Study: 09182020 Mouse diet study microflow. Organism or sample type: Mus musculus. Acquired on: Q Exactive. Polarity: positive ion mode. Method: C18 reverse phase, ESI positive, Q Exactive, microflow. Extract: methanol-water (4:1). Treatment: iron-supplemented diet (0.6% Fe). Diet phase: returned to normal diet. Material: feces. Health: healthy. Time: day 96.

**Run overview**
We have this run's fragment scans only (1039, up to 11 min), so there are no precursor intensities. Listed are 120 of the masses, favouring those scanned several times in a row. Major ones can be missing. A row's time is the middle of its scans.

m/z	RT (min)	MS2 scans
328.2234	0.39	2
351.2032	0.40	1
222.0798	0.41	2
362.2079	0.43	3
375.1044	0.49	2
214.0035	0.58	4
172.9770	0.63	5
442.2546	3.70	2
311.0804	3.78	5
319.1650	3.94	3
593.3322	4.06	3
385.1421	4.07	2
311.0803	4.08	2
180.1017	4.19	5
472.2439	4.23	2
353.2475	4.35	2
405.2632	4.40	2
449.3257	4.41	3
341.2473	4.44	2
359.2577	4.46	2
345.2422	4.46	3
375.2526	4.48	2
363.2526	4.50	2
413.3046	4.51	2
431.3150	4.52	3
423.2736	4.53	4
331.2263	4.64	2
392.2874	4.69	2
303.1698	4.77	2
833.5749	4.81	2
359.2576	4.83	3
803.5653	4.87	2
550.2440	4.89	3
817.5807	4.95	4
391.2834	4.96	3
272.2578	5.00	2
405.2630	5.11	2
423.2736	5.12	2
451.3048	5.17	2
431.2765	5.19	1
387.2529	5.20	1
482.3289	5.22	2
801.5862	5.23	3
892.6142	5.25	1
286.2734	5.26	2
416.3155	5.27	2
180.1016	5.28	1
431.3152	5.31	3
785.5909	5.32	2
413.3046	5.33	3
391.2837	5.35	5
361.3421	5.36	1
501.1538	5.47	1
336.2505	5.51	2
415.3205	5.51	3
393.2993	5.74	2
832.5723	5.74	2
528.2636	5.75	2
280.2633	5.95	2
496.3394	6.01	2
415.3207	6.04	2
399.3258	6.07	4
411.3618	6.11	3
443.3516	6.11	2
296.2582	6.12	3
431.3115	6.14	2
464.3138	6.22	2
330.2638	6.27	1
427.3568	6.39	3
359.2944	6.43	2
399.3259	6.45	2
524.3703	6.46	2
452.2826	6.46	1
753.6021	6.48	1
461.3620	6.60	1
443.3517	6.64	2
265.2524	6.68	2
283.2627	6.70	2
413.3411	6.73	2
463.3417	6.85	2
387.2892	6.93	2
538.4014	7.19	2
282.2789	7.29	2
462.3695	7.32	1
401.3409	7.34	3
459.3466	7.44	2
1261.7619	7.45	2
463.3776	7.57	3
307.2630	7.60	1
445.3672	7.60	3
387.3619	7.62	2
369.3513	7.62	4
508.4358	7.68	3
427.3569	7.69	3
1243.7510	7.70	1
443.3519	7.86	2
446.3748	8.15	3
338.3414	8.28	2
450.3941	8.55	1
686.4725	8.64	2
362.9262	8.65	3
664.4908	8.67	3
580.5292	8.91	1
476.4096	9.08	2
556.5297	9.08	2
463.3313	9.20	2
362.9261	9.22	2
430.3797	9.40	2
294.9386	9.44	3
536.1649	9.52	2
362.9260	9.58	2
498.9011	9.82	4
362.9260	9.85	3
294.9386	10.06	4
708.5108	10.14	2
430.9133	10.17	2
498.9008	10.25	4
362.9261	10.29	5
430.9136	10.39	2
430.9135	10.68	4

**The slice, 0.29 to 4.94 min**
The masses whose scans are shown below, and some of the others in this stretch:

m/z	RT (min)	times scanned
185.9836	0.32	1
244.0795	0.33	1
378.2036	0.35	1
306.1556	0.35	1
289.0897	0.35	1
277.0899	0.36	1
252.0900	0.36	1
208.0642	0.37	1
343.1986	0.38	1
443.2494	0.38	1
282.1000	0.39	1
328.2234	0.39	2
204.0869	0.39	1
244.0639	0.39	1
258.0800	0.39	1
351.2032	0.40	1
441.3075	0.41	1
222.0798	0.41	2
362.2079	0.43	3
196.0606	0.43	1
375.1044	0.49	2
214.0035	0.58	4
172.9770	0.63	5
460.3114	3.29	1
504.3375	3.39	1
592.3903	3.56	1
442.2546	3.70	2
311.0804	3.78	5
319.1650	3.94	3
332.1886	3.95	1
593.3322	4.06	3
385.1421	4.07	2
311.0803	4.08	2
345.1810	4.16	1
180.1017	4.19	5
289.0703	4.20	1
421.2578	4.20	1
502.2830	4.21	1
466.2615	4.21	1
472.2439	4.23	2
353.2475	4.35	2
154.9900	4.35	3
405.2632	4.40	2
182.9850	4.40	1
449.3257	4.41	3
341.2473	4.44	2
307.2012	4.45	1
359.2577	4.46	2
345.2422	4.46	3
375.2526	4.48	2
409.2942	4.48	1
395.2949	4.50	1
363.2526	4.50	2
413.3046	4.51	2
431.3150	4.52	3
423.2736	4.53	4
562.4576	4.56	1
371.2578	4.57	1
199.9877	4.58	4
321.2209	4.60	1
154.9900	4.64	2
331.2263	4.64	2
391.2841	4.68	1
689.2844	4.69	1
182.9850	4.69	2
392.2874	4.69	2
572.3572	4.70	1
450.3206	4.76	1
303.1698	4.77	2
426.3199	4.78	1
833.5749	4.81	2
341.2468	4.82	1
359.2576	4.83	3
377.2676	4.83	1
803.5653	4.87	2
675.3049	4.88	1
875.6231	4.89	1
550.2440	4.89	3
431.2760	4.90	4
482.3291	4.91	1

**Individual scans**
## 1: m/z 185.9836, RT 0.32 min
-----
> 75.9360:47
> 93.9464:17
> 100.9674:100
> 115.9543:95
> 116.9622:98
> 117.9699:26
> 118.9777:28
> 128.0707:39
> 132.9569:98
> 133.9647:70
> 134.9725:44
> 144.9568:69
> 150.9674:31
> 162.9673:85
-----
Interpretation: Likely inorganic or metal-containing ion.

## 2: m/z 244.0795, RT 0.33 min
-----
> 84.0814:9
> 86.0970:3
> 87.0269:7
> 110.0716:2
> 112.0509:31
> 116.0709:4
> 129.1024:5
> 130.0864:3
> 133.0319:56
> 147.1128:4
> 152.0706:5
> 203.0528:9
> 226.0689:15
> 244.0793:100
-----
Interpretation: Ion formula C8H15NNaO6+; adduct and structure open. This scan alone may not settle the call.

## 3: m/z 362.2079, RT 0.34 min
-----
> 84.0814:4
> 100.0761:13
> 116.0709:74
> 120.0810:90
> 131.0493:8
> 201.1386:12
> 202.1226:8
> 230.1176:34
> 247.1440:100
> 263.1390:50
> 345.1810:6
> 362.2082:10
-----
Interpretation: [M+H]+ of C19H27N3O4; a weak lead is Val-Phe-Pro, CC(C)C(N)C(=O)NC(Cc1ccccc1)C(=O)N1CCCC1C(=O)O or something close to it. Class: Carboxylic acids and derivatives.
Peaks: 362.2082: C19H28N3O4+ (precursor); 345.1810: C19H25N2O4+ (NH3 lost); 263.1390: C14H19N2O3+ (C5H9NO lost); 247.1440: C14H19N2O2+; 230.1176: C14H16NO2+; 202.1226: C13H16NO+; 201.1386: C13H17N2+; 131.0493: C9H7O+; 120.0810: C8H10N+; 116.0709: C5H10NO2+; 100.0761: C5H10NO+; 84.0814: C5H10N+

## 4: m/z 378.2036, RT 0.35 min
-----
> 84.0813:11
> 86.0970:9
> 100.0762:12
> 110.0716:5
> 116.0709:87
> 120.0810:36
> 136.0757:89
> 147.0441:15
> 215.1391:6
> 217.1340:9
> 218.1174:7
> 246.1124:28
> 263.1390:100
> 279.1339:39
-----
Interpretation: [M+H]+ of C19H27N3O5; a weak lead is Val-Tyr-Pro, CC(C)C(N)C(=O)NC(Cc1ccc(O)cc1)C(=O)N1CCCC1C(=O)O or something close to it. Class: Carboxylic acids and derivatives.
Peaks: 279.1339: C14H19N2O4+ (C5H9NO lost); 263.1390: C14H19N2O3+; 246.1124: C14H16NO3+; 218.1174: C13H16NO2+; 217.1340: C13H17N2O+; 215.1391: C10H19N2O3+; 147.0441: C9H7O2+; 136.0757: C8H10NO+; 120.0810: C8H10N+; 116.0709: C5H10NO2+; 110.0716: C5H8N3+; 100.0762: C5H10NO+; 86.0970: C5H12N+; 84.0813: C5H10N+
Ranked candidates for C19H27N3O5 [M+H]+: Val-Tyr-Pro, CC(C)C(N)C(=O)NC(Cc1ccc(O)cc1)C(=O)N1CCCC1C(=O)O 0.13; NCCCCC(=O)NC(Cc1ccc(O)cc1)C(=O)N1CCCC1C(=O)O (in silico) 0.11; Tyr-Val-Pro, CC(C)C(NC(=O)C(N)Cc1ccc(O)cc1)C(=O)N1CCCC1C(=O)O 0.07; something else 0.69

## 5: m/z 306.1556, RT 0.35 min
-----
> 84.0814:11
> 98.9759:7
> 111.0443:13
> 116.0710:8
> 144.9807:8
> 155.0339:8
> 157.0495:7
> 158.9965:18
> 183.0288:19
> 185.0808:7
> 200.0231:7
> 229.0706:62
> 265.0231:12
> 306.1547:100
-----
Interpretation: Fragments with one fitting formula: 116.0710 C5H10NO2+, 111.0443 C6H7O2+, 84.0814 C5H10N+. Often a marker: 84.0814 (lysine or pipecolate immonium); isomers are possible. No confident formula. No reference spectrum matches.

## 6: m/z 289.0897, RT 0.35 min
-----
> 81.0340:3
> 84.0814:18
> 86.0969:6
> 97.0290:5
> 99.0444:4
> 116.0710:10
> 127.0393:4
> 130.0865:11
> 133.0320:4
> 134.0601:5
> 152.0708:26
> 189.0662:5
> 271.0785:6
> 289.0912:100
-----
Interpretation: Losses from the precursor: H2O to 271.0785. Fragments with one fitting formula: 152.0708 C8H10NO2+, 130.0865 C6H12NO2+, 127.0393 C6H7O3+, 116.0710 C5H10NO2+, 99.0444 C5H7O2+, 97.0290 C5H5O2+, 86.0969 C5H12N+, 84.0814 C5H10N+, 81.0340 C5H5O+. Often a marker: 86.0969 (leucine or isoleucine immonium), 84.0814 (lysine or pipecolate immonium); isomers are possible. No confident formula. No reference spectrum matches.

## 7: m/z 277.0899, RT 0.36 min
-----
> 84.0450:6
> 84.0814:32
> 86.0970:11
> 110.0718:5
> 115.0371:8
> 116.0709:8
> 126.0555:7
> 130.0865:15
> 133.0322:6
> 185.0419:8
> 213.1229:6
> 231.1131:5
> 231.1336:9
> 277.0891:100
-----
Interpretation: Losses from the precursor: C6H10O5 to 115.0371. Fragments with one fitting formula: 130.0865 C6H12NO2+, 126.0555 C6H8NO2+, 116.0709 C5H10NO2+, 86.0970 C5H12N+, 84.0814 C5H10N+, 84.0450 C4H6NO+. Often a marker: 86.0970 (leucine or isoleucine immonium), 84.0814 (lysine or pipecolate immonium), 84.0450 (glutamate or glutamine fragment); isomers are possible. No confident formula. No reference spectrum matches.

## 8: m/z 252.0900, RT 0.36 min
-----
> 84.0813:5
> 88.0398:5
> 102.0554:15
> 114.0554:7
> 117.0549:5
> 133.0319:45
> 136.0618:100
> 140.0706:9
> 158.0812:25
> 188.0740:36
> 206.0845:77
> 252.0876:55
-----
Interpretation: Losses from the precursor: CH2O2 to 206.0845, CH2O2 + H2O to 188.0740. Fragments with one fitting formula: 158.0812 C7H12NO3+, 136.0618 C5H6N5+, 114.0554 C5H8NO2+, 102.0554 C4H8NO2+, 88.0398 C3H6NO2+, 84.0813 C5H10N+. Often a marker: 136.0618 (protonated adenine); isomers are possible. No confident formula. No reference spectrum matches.

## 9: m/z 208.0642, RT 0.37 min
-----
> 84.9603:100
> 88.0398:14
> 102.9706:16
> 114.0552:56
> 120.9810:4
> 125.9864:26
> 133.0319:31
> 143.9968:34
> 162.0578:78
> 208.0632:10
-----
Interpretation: Ion formula C7H14NO4S+; adduct and structure open.
Peaks: 208.0632: C7H14NO4S+ (precursor); 162.0578: C6H12NO2S+ (CH2O2 lost); 133.0319: C5H9O2S+ (C2H5NO2 lost); 125.9864: CH4NO4S+ (C6H10 lost); 114.0552: C5H8NO2+ (C2H6O2S lost); 88.0398: C3H6NO2+

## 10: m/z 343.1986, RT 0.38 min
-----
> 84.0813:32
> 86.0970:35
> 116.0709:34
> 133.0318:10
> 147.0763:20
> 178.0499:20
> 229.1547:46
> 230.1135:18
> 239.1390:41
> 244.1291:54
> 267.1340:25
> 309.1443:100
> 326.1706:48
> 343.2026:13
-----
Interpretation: Best ion formula, uncertain: C15H27N4O5+.
Peaks: 326.1706: C15H24N3O5+ (NH3 lost); 267.1340: C13H19N2O4+ (C2H8N2O lost); 244.1291: C10H18N3O4+ (C5H9NO lost); 239.1390: C12H19N2O3+; 230.1135: C9H16N3O4+; 229.1547: C11H21N2O3+; 178.0499: C9H8NO3+; 147.0763: C5H11N2O3+; 116.0709: C5H10NO2+; 86.0970: C5H12N+; 84.0813: C5H10N+

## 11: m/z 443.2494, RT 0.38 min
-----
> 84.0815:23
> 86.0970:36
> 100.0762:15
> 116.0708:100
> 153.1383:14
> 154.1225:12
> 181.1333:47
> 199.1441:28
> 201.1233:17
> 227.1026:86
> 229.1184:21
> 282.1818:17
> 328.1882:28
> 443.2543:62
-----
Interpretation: Formula candidates: C20H35N4O7+, score 0.81. If right, neutral C20H34N4O7, [M+H]+. Under C20H35N4O7+: peaks explained: 282.1818 C14H24N3O3+, 229.1184 C10H17N2O4+, 227.1026 C10H15N2O4+, 201.1233 C9H17N2O3+, 199.1441 C10H19N2O2+, 181.1333 C10H17N2O+, 154.1225 C9H16NO+, 153.1383 C9H17N2+, 116.0708 C5H10NO2+, 100.0762 C5H10NO+, 86.0970 C5H12N+, 84.0815 C5H10N+. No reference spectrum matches.

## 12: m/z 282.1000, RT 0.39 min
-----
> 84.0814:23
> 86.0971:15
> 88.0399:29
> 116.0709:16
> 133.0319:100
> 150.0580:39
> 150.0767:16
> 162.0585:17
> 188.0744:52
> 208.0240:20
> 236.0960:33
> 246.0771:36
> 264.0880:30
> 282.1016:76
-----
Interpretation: Ion C10H20NO6S+, likely [M+H]+ of C10H19NO6S; structure open.
Peaks: 282.1016: C10H20NO6S+ (precursor); 236.0960: C9H18NO4S+ (CH2O2 lost); 188.0744: C8H14NO2S+ (C2H6O4 lost); 162.0585: C6H12NO2S+; 150.0767: C5H12NO4+; 150.0580: C5H12NO2S+; 133.0319: C5H9O2S+; 116.0709: C5H10NO2+; 88.0399: C3H6NO2+; 86.0971: C5H12N+; 84.0814: C5H10N+

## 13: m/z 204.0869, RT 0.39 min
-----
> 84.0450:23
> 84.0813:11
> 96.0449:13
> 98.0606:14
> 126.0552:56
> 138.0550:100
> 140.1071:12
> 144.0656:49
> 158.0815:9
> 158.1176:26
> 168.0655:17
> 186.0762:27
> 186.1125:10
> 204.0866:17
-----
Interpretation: Likely N-acetylglucosamine, CC(=O)NC1C(O)OC(CO)C(O)C1O or a close isomer (C8H15NO6, [M+H-H2O]+). Class: Organooxygen compounds.
Peaks: 204.0866: C8H14NO5+ (precursor); 186.0762: C8H12NO4+ (H2O lost); 168.0655: C8H10NO3+ (2 H2O lost); 158.0815: C7H12NO3+ (CH2O2 lost); 144.0656: C6H10NO3+ (C2H4O2 lost); 138.0550: C7H8NO2+; 126.0552: C6H8NO2+ (C2H6O3 lost); 98.0606: C5H8NO+; 96.0449: C5H6NO+; 84.0813: C5H10N+; 84.0450: C4H6NO+
Ranked candidates for C8H15NO6 [M+H-H2O]+: N-acetylglucosamine, CC(=O)NC1C(O)OC(CO)C(O)C1O 0.42; N-Acetyl-D-Mannosamine, CC(=O)NC(C=O)C(O)C(O)C(O)CO 0.05; CC(=O)NC1C(O)C(O)OC(CO)C1O 0.04; something else 0.49

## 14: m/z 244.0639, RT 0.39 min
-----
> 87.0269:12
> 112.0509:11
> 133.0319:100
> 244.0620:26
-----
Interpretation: Formula candidates: C10H14NO4S+, score 0.74. If right, neutral C10H13NO4S, [M+H]+. Under C10H14NO4S+: peaks explained: 133.0319 C5H9O2S+, 87.0269 C4H7S+. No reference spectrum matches.

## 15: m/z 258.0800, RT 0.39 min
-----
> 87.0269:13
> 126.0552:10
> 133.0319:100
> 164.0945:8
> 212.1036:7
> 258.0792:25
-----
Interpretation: Fragments with one fitting formula: 126.0552 C6H8NO2+. Formula candidates: C11H16NO4S+, score 0.23. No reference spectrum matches.

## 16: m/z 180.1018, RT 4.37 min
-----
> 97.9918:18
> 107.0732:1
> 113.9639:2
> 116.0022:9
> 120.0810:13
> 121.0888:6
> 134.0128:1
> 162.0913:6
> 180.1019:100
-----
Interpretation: Best ion formula, uncertain: C10H14NO2+.

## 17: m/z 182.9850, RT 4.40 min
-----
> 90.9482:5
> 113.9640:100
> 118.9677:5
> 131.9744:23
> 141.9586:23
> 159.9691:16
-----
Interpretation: Likely inorganic or metal-containing ion.

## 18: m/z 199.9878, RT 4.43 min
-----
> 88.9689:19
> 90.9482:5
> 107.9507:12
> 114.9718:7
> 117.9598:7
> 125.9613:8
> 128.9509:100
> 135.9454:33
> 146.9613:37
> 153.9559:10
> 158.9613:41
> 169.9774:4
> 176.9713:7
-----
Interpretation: Likely inorganic or metal-containing ion.

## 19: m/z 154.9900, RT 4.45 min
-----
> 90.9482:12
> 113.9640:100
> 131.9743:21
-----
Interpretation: Likely inorganic or metal-containing ion.

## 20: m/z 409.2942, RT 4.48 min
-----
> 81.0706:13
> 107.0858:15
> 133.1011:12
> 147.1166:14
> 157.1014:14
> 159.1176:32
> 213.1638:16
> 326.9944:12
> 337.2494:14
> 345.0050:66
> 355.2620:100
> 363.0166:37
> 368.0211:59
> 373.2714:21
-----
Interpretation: Ion formula C24H41O5+; adduct and structure open.

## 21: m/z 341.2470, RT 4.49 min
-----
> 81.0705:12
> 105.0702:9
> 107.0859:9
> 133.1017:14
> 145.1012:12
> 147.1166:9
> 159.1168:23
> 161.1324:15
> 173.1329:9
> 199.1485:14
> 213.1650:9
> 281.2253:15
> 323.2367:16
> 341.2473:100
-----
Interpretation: Ion C23H33O2+, likely [M+H-2H2O]+ of C23H36O4; structure open. Class: Steroids and steroid derivatives.
Peaks: 341.2473: C23H33O2+ (precursor); 323.2367: C23H31O+ (H2O lost); 213.1650: C16H21+; 199.1485: C15H19+; 173.1329: C13H17+; 161.1324: C12H17+; 159.1168: C12H15+; 147.1166: C11H15+; 145.1012: C11H13+; 133.1017: C10H13+; 107.0859: C8H11+; 105.0702: C8H9+; 81.0705: C6H9+
Ranked candidates for C23H36O4 [M+H-2H2O]+: CC(CC(=O)O)C1CCC2C3C=CC4CC(O)CCC4(C)C3CC(O)C12C 0.08; CC(CC(=O)O)C1C=CC2C3C(O)CC4CC(O)CCC4(C)C3CCC12C (in silico) 0.03; something else 0.89

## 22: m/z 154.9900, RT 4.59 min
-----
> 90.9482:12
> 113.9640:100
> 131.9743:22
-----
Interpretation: Likely inorganic or metal-containing ion.

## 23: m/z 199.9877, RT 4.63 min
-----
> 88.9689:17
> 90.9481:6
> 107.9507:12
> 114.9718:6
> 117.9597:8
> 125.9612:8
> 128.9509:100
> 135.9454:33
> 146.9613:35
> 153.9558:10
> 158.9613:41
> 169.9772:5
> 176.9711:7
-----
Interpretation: Likely inorganic or metal-containing ion.

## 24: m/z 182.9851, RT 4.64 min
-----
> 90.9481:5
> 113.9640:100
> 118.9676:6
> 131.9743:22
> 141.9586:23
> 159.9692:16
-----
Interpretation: Likely inorganic or metal-containing ion.

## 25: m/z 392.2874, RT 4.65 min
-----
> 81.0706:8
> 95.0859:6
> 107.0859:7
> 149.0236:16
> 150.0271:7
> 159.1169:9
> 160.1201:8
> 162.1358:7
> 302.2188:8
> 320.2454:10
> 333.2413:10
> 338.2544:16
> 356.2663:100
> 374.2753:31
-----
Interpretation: Ion formula C24H39O4+; adduct and structure open. The selected precursor is its M+1 isotope peak.

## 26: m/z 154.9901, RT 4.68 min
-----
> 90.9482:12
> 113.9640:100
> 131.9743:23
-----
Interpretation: Likely inorganic or metal-containing ion.

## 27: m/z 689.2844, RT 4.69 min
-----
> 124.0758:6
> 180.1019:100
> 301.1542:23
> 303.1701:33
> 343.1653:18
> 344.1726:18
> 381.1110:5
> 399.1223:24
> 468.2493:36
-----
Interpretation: Fragments with one fitting formula: 124.0758 C7H10NO+. Formula candidates: C41H41N2O8+, score 0.09. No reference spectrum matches.

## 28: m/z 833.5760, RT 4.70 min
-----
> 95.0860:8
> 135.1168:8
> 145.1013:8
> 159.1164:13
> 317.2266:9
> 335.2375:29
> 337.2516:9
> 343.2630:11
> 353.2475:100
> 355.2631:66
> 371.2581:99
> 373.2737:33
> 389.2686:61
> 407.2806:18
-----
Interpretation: Fragments with one fitting formula: 145.1013 C11H13+, 135.1168 C10H15+, 95.0860 C7H11+. No confident formula. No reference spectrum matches.

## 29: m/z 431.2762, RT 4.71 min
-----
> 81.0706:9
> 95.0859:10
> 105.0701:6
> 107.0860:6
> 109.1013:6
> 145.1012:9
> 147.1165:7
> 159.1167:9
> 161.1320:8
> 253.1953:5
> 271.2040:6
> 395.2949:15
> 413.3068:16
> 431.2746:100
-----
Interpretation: Fragments with one fitting formula: 159.1167 C12H15+, 147.1165 C11H15+, 145.1012 C11H13+, 109.1013 C8H13+, 107.0860 C8H11+, 105.0701 C8H9+, 95.0859 C7H11+. No confident formula. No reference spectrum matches.

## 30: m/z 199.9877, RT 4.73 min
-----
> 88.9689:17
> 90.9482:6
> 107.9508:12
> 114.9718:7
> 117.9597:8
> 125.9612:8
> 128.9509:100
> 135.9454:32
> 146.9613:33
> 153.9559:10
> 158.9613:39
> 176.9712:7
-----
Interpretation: Likely inorganic or metal-containing ion.

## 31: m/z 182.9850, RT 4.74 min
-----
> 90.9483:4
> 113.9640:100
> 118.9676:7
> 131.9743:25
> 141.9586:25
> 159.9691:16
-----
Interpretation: Likely inorganic or metal-containing ion.

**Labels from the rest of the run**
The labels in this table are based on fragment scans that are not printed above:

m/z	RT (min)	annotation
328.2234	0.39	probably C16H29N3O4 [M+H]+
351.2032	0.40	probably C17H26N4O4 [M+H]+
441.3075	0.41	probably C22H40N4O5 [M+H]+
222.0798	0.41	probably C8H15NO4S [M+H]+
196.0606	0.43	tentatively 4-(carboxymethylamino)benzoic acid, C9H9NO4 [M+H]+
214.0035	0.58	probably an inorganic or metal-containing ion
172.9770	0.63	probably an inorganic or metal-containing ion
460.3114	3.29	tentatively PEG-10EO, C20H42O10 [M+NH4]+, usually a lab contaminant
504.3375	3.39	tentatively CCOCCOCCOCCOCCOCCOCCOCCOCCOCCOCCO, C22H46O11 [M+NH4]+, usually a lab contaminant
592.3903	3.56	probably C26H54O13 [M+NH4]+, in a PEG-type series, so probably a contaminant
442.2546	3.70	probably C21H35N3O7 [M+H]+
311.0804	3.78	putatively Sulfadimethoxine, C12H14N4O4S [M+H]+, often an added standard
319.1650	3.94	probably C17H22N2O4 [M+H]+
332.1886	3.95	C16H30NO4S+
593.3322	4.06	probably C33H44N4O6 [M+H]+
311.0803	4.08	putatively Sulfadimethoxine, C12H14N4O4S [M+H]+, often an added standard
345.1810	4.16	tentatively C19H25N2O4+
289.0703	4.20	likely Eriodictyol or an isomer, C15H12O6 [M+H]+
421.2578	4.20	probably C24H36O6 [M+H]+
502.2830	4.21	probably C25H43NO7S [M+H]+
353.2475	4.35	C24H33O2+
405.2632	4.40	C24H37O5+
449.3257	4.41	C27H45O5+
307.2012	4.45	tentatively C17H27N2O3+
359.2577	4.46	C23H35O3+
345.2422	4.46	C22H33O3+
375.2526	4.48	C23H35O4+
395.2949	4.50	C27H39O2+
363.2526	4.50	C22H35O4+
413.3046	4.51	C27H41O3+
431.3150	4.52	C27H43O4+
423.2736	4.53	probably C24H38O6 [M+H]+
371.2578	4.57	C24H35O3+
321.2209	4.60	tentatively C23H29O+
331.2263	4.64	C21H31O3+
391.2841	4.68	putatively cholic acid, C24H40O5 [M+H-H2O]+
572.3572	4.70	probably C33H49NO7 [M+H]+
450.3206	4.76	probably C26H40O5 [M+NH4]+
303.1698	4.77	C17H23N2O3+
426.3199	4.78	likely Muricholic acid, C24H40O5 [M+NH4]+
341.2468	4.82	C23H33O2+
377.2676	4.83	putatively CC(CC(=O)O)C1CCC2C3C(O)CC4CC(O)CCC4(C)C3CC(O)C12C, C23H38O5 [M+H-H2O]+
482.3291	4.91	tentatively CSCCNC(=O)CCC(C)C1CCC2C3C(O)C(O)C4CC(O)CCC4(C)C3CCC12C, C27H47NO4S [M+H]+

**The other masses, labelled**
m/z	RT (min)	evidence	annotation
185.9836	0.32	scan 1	probably an inorganic or metal-containing ion
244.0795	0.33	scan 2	probably C8H15NNaO6+
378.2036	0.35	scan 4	tentatively Val-Tyr-Pro or an isomer, C19H27N3O5 [M+H]+
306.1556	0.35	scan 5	unknown
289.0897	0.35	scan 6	unknown
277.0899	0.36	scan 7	unknown
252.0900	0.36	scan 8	unknown
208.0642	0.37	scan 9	C7H14NO4S+
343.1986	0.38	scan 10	tentatively C15H27N4O5+
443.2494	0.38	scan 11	unknown
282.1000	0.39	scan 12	probably C10H19NO6S [M+H]+
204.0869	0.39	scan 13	likely N-acetylglucosamine or an isomer, C8H15NO6 [M+H-H2O]+
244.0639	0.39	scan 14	unknown
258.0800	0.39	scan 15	unknown
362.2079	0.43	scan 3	tentatively Val-Phe-Pro or an isomer, C19H27N3O4 [M+H]+
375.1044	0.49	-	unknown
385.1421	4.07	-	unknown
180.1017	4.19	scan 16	tentatively C10H14NO2+
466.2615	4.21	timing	probably [M+H-2H2O]+ of the molecule that gives 502.2830 (C25H43NO7S)
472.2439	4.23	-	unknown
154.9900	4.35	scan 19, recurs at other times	probably an inorganic or metal-containing ion (perhaps background, or a peak's tail)
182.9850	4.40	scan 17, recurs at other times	probably an inorganic or metal-containing ion (perhaps background, or a peak's tail)
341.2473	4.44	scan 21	probably C23H36O4 [M+H-2H2O]+
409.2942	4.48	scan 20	probably C24H41O5+
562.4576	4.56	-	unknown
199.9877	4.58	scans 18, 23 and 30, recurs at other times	probably an inorganic or metal-containing ion (perhaps background, or a peak's tail)
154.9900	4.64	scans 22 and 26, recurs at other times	probably an inorganic or metal-containing ion (perhaps background, or a peak's tail)
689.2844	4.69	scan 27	unknown
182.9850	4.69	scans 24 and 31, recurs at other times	probably an inorganic or metal-containing ion (perhaps background, or a peak's tail)
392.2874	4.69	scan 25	perhaps an isotope peak of C24H39O4+
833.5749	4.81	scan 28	unknown
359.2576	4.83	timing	probably [M+H-2H2O]+ of the molecule that gives 377.2676 (C23H38O5)
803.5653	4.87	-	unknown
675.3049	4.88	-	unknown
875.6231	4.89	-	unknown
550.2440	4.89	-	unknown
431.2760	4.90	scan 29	unknown

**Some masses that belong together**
- At 4.21 min, 2 masses probably come from one molecule, C25H43NO7S: 502.2830 [M+H]+ and 466.2615 [M+H-2H2O]+.
- At 4.83 min, 2 masses probably come from one molecule, putatively CC(CC(=O)O)C1CCC2C3C(O)CC4CC(O)CCC4(C)C3CC(O)C12C (C23H38O5): 377.2676 [M+H-H2O]+ and 359.2576 [M+H-2H2O]+.